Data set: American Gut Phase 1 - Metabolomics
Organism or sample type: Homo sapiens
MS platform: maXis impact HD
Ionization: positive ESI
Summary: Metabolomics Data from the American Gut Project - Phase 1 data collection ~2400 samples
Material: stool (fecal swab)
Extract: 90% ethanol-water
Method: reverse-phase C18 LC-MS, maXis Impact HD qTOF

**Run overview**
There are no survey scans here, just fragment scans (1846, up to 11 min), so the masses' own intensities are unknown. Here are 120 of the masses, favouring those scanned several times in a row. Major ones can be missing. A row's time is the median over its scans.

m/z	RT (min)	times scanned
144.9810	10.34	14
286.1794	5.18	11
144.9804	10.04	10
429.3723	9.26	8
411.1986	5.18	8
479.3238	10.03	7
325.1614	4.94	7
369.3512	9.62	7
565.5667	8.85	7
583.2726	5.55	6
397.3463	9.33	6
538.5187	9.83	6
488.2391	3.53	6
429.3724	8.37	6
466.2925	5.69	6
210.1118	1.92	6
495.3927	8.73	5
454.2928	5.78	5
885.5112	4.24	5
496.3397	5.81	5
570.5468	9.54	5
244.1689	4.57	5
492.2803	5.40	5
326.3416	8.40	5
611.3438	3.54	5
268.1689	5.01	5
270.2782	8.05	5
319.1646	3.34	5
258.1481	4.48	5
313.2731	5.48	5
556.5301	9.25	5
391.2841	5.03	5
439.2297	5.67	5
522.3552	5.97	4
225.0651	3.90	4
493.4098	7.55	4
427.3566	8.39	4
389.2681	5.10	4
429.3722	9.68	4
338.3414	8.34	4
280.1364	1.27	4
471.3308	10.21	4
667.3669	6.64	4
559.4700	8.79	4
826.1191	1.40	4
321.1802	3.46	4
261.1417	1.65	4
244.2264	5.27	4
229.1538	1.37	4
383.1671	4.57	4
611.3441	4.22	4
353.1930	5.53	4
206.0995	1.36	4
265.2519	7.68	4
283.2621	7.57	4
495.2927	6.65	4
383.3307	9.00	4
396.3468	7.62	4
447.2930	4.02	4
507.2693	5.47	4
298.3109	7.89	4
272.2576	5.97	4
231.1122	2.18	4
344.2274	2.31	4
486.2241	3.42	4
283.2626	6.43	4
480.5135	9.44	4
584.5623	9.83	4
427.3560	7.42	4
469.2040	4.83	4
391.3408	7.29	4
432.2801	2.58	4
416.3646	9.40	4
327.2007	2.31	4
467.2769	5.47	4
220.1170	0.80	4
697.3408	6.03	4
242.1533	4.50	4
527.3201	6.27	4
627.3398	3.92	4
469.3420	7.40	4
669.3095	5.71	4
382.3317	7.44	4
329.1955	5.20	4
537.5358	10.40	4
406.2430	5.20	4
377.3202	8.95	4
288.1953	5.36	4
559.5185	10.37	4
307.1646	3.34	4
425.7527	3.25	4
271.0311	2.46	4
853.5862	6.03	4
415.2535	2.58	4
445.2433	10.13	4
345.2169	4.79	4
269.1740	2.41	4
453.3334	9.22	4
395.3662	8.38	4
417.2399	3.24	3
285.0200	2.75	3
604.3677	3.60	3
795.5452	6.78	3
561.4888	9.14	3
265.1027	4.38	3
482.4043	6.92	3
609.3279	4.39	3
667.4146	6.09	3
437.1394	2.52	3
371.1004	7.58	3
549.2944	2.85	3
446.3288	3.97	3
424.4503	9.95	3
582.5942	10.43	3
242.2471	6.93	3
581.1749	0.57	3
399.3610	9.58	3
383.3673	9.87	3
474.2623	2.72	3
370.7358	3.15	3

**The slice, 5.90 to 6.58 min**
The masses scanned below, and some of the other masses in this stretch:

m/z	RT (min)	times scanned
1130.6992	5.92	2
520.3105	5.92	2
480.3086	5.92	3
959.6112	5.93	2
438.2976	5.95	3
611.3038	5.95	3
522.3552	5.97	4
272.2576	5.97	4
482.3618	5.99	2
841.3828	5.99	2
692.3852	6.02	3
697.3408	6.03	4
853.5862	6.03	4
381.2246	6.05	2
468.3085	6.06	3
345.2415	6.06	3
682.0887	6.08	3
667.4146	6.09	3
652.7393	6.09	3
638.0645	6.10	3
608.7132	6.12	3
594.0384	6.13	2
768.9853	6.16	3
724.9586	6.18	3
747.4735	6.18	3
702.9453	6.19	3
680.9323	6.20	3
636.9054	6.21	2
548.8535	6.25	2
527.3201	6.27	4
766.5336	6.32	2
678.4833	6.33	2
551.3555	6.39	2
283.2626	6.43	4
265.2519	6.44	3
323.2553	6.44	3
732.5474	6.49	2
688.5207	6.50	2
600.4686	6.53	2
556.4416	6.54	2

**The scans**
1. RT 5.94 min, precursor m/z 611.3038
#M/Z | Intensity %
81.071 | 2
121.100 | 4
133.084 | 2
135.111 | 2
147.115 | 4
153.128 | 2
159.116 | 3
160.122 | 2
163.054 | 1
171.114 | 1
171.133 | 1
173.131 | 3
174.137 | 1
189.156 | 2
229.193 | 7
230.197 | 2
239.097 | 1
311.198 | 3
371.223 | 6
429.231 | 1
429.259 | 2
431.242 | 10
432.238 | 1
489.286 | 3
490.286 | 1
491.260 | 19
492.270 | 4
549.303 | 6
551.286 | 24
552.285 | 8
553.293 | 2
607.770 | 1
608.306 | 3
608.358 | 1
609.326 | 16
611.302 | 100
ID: Best ion formula, uncertain: C29H48NaO12+. A better scan would help confirm this.

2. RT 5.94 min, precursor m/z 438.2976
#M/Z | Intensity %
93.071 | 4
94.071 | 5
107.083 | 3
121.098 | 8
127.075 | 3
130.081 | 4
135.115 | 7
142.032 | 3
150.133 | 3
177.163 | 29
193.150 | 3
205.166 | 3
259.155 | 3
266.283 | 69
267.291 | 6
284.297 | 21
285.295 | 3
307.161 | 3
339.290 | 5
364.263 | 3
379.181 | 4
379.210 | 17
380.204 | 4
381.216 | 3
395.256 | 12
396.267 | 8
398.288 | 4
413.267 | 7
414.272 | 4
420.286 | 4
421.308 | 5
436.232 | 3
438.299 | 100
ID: Tentatively the lipid LPE O-16:1 (C21H44NO6P, [M+H]+).

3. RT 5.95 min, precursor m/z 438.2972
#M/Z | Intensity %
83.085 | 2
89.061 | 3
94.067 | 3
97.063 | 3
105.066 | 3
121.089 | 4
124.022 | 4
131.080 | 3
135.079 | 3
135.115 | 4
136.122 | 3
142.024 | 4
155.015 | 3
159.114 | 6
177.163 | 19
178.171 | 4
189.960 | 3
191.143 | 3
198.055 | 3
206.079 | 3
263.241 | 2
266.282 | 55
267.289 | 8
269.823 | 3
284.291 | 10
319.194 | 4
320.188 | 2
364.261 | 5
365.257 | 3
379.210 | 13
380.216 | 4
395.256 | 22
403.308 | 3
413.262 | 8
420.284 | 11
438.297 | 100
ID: Probably LPE O-16:1, C21H44NO6P, as [M+H]+.

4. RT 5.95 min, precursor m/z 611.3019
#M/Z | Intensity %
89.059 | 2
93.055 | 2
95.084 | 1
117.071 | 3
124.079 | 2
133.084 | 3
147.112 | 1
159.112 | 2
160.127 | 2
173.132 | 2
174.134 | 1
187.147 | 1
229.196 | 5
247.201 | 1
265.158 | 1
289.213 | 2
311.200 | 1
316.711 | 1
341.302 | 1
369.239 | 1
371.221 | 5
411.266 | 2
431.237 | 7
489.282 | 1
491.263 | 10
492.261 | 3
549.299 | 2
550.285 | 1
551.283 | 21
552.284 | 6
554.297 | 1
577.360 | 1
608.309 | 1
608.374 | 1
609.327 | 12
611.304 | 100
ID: Best ion formula, uncertain: C29H48NaO12+. A better scan would help confirm this.

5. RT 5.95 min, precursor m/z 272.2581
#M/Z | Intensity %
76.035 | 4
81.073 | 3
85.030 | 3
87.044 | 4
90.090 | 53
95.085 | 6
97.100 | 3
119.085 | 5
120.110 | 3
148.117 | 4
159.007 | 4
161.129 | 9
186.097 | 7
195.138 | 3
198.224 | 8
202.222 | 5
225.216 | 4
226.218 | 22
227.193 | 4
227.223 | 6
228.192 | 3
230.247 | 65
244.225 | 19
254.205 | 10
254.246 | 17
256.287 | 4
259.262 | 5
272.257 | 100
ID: Assigned product ions: 230.247 C14H32NO+, 90.090 C4H12NO+. C16H34NO2+; most likely C16H33NO2 as [M+H]+. No structure assigned. Class: Fatty Acyls.
Possible structures for C16H33NO2 [M+H]+ (probability): N-(2-ethoxyethyl)dodecanamide, CCCCCCCCCCCC(=O)NCCOCC (0.04) | 3-dehydrohexadecasphinganine, CCCCCCCCCCCCCC(=O)C(N)CO (0.03) | N-(4-hydroxybutyl)dodecanamide, CCCCCCCCCCCC(=O)NCCCCO (0.03) | other (0.90)

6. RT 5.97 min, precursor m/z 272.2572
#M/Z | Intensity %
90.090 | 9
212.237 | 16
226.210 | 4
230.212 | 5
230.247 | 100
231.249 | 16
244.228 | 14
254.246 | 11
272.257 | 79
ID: [M+H]+ of C16H33NO2; a weak lead is Myristoyl Ethanolamide, CCCCCCCCCCCCCC(=O)NCCO or something close to it. A better scan would help confirm this.

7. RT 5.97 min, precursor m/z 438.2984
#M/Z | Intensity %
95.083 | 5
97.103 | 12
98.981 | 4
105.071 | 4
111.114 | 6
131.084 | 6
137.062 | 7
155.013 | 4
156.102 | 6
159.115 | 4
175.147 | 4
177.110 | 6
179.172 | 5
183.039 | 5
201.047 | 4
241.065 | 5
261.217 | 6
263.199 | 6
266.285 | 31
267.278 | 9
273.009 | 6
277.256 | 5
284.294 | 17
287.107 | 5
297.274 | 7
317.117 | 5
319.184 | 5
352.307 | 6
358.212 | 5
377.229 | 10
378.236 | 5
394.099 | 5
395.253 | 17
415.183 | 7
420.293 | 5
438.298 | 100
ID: Composition C21H45NO6P+; not identified further. A better scan would help confirm this.

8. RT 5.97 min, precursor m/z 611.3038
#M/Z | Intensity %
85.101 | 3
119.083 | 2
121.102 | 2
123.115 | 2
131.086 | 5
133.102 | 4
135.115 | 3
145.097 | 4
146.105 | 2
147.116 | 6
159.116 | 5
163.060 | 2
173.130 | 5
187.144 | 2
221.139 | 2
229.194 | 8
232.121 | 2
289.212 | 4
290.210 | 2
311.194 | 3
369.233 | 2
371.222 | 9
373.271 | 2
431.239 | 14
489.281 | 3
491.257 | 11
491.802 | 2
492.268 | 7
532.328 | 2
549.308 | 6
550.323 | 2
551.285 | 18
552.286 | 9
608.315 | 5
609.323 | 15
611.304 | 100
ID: Best ion formula, uncertain: C29H48NaO12+. A better scan would help confirm this.

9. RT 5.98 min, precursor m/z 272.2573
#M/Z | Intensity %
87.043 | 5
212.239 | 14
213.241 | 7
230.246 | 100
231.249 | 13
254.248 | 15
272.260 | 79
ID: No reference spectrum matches. Formula candidates: C16H34NO2+, score 0.84. Top candidate: [M+H]+ of C16H33NO2. Under C16H34NO2+: peaks explained: 230.246 C14H32NO+, 87.043 C4H7O2+. Losses from the precursor: C2H2O to 230.246.

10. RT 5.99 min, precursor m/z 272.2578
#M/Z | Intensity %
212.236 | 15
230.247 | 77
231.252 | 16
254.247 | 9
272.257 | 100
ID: Fragments: 254.247 C16H32NO+, 230.247 C14H32NO+, 212.236 C14H30N+. [M+H]+ of C16H33NO2; a weak lead is N-dodecyl-N-(2-hydroxyethyl)acetamide, CCCCCCCCCCCCN(CCO)C(C)=O or something close to it.

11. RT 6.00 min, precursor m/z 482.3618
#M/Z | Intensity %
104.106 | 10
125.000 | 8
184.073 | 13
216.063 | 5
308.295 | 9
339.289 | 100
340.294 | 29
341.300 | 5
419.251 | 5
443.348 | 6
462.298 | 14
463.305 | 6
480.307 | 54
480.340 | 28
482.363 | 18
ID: Fragments: 339.289 C21H39O3+, 216.063 C5H15NO6P+, 184.073 C5H15NO4P+, 104.106 C5H14NO+. Tentatively the lipid LPC O-16:0 (C24H52NO6P, [M+H]+).

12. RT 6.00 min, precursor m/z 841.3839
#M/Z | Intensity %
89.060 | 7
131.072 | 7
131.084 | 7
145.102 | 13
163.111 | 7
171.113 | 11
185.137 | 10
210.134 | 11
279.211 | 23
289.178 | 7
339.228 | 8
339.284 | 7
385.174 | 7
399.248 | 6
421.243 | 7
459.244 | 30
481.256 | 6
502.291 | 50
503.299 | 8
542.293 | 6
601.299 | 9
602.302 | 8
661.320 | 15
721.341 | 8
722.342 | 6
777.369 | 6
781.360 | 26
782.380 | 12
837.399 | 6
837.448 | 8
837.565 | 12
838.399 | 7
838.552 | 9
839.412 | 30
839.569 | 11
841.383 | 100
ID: Best ion formula, uncertain: C39H62NaO18+. Another ion of the same compound would help confirm this.

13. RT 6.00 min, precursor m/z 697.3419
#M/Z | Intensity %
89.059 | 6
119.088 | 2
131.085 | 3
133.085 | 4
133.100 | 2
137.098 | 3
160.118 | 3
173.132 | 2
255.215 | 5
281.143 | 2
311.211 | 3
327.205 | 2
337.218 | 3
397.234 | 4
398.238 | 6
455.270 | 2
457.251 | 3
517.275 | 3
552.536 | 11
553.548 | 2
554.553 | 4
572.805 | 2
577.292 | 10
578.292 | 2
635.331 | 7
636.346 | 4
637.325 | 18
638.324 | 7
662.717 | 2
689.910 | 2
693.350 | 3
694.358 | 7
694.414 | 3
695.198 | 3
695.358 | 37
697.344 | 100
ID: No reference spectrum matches. Formula: undetermined. By mass alone: 173.132 C13H17+, 133.100 C10H13+, 131.085 C10H11+, 89.059 C4H9O2+. Commonly read as 89.059 (polyethylene glycol unit), though other structures fit.

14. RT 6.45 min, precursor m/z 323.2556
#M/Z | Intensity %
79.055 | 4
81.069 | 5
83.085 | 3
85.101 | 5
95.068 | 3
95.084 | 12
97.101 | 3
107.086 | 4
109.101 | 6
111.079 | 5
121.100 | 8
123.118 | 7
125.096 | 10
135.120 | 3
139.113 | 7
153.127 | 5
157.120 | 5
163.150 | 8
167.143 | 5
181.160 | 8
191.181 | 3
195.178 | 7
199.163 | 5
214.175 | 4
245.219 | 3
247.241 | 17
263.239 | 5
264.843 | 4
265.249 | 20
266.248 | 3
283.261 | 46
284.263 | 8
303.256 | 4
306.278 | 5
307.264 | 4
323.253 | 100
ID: Fragment formulas: 283.261 C18H35O2+, 247.241 C18H31+. Best ion formula, uncertain: C18H36NaO3+.

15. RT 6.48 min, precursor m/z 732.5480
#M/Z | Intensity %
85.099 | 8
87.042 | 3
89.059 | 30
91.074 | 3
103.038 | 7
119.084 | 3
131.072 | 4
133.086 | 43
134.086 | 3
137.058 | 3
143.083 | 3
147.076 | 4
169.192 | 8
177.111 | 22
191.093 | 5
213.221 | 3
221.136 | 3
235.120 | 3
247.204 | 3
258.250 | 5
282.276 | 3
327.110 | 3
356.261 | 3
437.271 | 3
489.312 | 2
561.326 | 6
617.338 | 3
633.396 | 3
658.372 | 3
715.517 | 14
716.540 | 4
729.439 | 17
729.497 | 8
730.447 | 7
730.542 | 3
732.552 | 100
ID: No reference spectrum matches. Formula: undetermined. Losses from the precursor: NH3 to 715.517. By mass alone: 133.086 C6H13O3+, 103.038 C4H7O3+, 91.074 C4H11O2+, 89.059 C4H9O2+. Commonly read as 133.086 (polyethylene glycol unit), 89.059 (polyethylene glycol unit), though other structures fit.

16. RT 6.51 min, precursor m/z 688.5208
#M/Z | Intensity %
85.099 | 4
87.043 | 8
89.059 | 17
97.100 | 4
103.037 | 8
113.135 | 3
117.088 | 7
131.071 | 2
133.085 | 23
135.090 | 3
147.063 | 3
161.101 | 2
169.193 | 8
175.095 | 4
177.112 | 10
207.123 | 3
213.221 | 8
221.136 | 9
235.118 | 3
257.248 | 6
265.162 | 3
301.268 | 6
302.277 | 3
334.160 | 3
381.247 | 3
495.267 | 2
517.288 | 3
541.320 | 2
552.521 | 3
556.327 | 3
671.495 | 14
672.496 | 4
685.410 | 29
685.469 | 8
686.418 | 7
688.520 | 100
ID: C34H74NO12+; most likely C34H70O12 as [M+NH4]+. No structure assigned. A better scan would help confirm this.
Possible structures for C34H70O12 [M+NH4]+ (probability): CCCCCCCCCCCCOCCOCCOCCOCCOCCOCCOCCOCCOCCOCCOCCO (0.31) | CCCCCCCCCOCCOCCOCCOCCOCCOCCOCCOCCOCCOCCOCCOCCC (0.09) | CCCCCCCOCCOCCOCCOCCOCCOCCOCCOCCOCCOCCOCCOCCCCC (0.03) | other (0.57)

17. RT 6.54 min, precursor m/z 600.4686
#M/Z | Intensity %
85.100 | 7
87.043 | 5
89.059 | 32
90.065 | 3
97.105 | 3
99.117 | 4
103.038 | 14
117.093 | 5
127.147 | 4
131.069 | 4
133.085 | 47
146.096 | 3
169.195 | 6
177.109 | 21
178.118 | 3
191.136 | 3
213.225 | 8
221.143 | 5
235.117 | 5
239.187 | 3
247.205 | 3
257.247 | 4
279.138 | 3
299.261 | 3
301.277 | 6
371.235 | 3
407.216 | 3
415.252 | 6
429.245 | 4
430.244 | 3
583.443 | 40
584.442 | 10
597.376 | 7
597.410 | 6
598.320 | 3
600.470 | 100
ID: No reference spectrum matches. Formula: undetermined. By mass alone: 169.195 C12H25+, 103.038 C4H7O3+, 89.059 C4H9O2+, 87.043 C4H7O2+, 85.100 C6H13+. Commonly read as 89.059 (polyethylene glycol unit), though other structures fit.

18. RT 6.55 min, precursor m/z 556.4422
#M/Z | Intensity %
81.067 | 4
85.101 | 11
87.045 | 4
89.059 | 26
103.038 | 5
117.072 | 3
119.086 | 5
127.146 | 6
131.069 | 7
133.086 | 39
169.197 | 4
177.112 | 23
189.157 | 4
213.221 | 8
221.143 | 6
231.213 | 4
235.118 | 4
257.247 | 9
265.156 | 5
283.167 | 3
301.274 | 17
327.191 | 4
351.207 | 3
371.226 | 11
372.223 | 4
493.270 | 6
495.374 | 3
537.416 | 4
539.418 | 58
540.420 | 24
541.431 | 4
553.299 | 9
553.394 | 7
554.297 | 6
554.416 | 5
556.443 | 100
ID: Assigned product ions: 371.226 C16H35O9+, 257.247 C16H33O2+, 177.112 C8H17O4+, 133.086 C6H13O3+, 89.059 C4H9O2+, 85.101 C6H13+. Composition C28H62NO9+; not identified further.

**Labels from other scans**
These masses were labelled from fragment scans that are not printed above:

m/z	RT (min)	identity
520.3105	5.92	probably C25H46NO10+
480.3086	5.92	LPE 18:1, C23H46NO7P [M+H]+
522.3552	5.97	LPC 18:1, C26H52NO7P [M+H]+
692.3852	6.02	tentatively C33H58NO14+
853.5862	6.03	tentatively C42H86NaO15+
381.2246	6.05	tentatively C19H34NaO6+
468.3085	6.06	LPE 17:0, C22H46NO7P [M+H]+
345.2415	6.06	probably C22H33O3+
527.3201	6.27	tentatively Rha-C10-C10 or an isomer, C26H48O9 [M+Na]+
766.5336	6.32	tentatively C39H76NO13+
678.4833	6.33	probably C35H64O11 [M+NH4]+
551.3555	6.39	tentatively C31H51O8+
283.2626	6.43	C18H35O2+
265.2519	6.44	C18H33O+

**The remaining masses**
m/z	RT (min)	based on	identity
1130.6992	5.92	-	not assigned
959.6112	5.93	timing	probably [2M+H]+ of the molecule that gives 480.3086 (LPE 18:1)
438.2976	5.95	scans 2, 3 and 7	likely LPE O-16:1, C21H44NO6P [M+H]+
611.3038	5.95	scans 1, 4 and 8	tentatively C29H48NaO12+
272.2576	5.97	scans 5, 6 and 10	tentatively Myristoyl Ethanolamide or an isomer, C16H33NO2 [M+H]+
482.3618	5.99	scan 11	tentatively LPC O-16:0, C24H52NO6P [M+H]+
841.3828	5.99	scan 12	tentatively C39H62NaO18+
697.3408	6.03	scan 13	not assigned
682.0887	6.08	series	probably a PEG-type polymer or detergent, in a series with steps of C2H4O
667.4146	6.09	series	probably a PEG-type polymer or detergent, in a series with steps of C2H4O
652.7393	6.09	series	probably a PEG-type polymer or detergent, in a series with steps of C2H4O
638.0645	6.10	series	probably a PEG-type polymer or detergent, in a series with steps of C2H4O
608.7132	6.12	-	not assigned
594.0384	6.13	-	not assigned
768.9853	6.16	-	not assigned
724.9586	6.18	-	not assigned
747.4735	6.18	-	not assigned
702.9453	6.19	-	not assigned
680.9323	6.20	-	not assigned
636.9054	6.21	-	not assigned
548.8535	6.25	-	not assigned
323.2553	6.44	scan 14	tentatively C18H36NaO3+
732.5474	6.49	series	probably a PEG-type polymer or detergent, in a series with steps of C2H4O
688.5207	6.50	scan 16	probably C34H70O12 [M+NH4]+, in a PEG-type series, so probably a contaminant
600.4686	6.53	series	probably a PEG-type polymer or detergent, in a series with steps of C2H4O
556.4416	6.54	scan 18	C28H62NO9+, in a PEG-type series, so probably a contaminant

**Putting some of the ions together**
- At 5.92 min, 2 masses probably come from one molecule, LPE 18:1 (C23H46NO7P): 480.3086 [M+H]+ and 959.6112 [2M+H]+.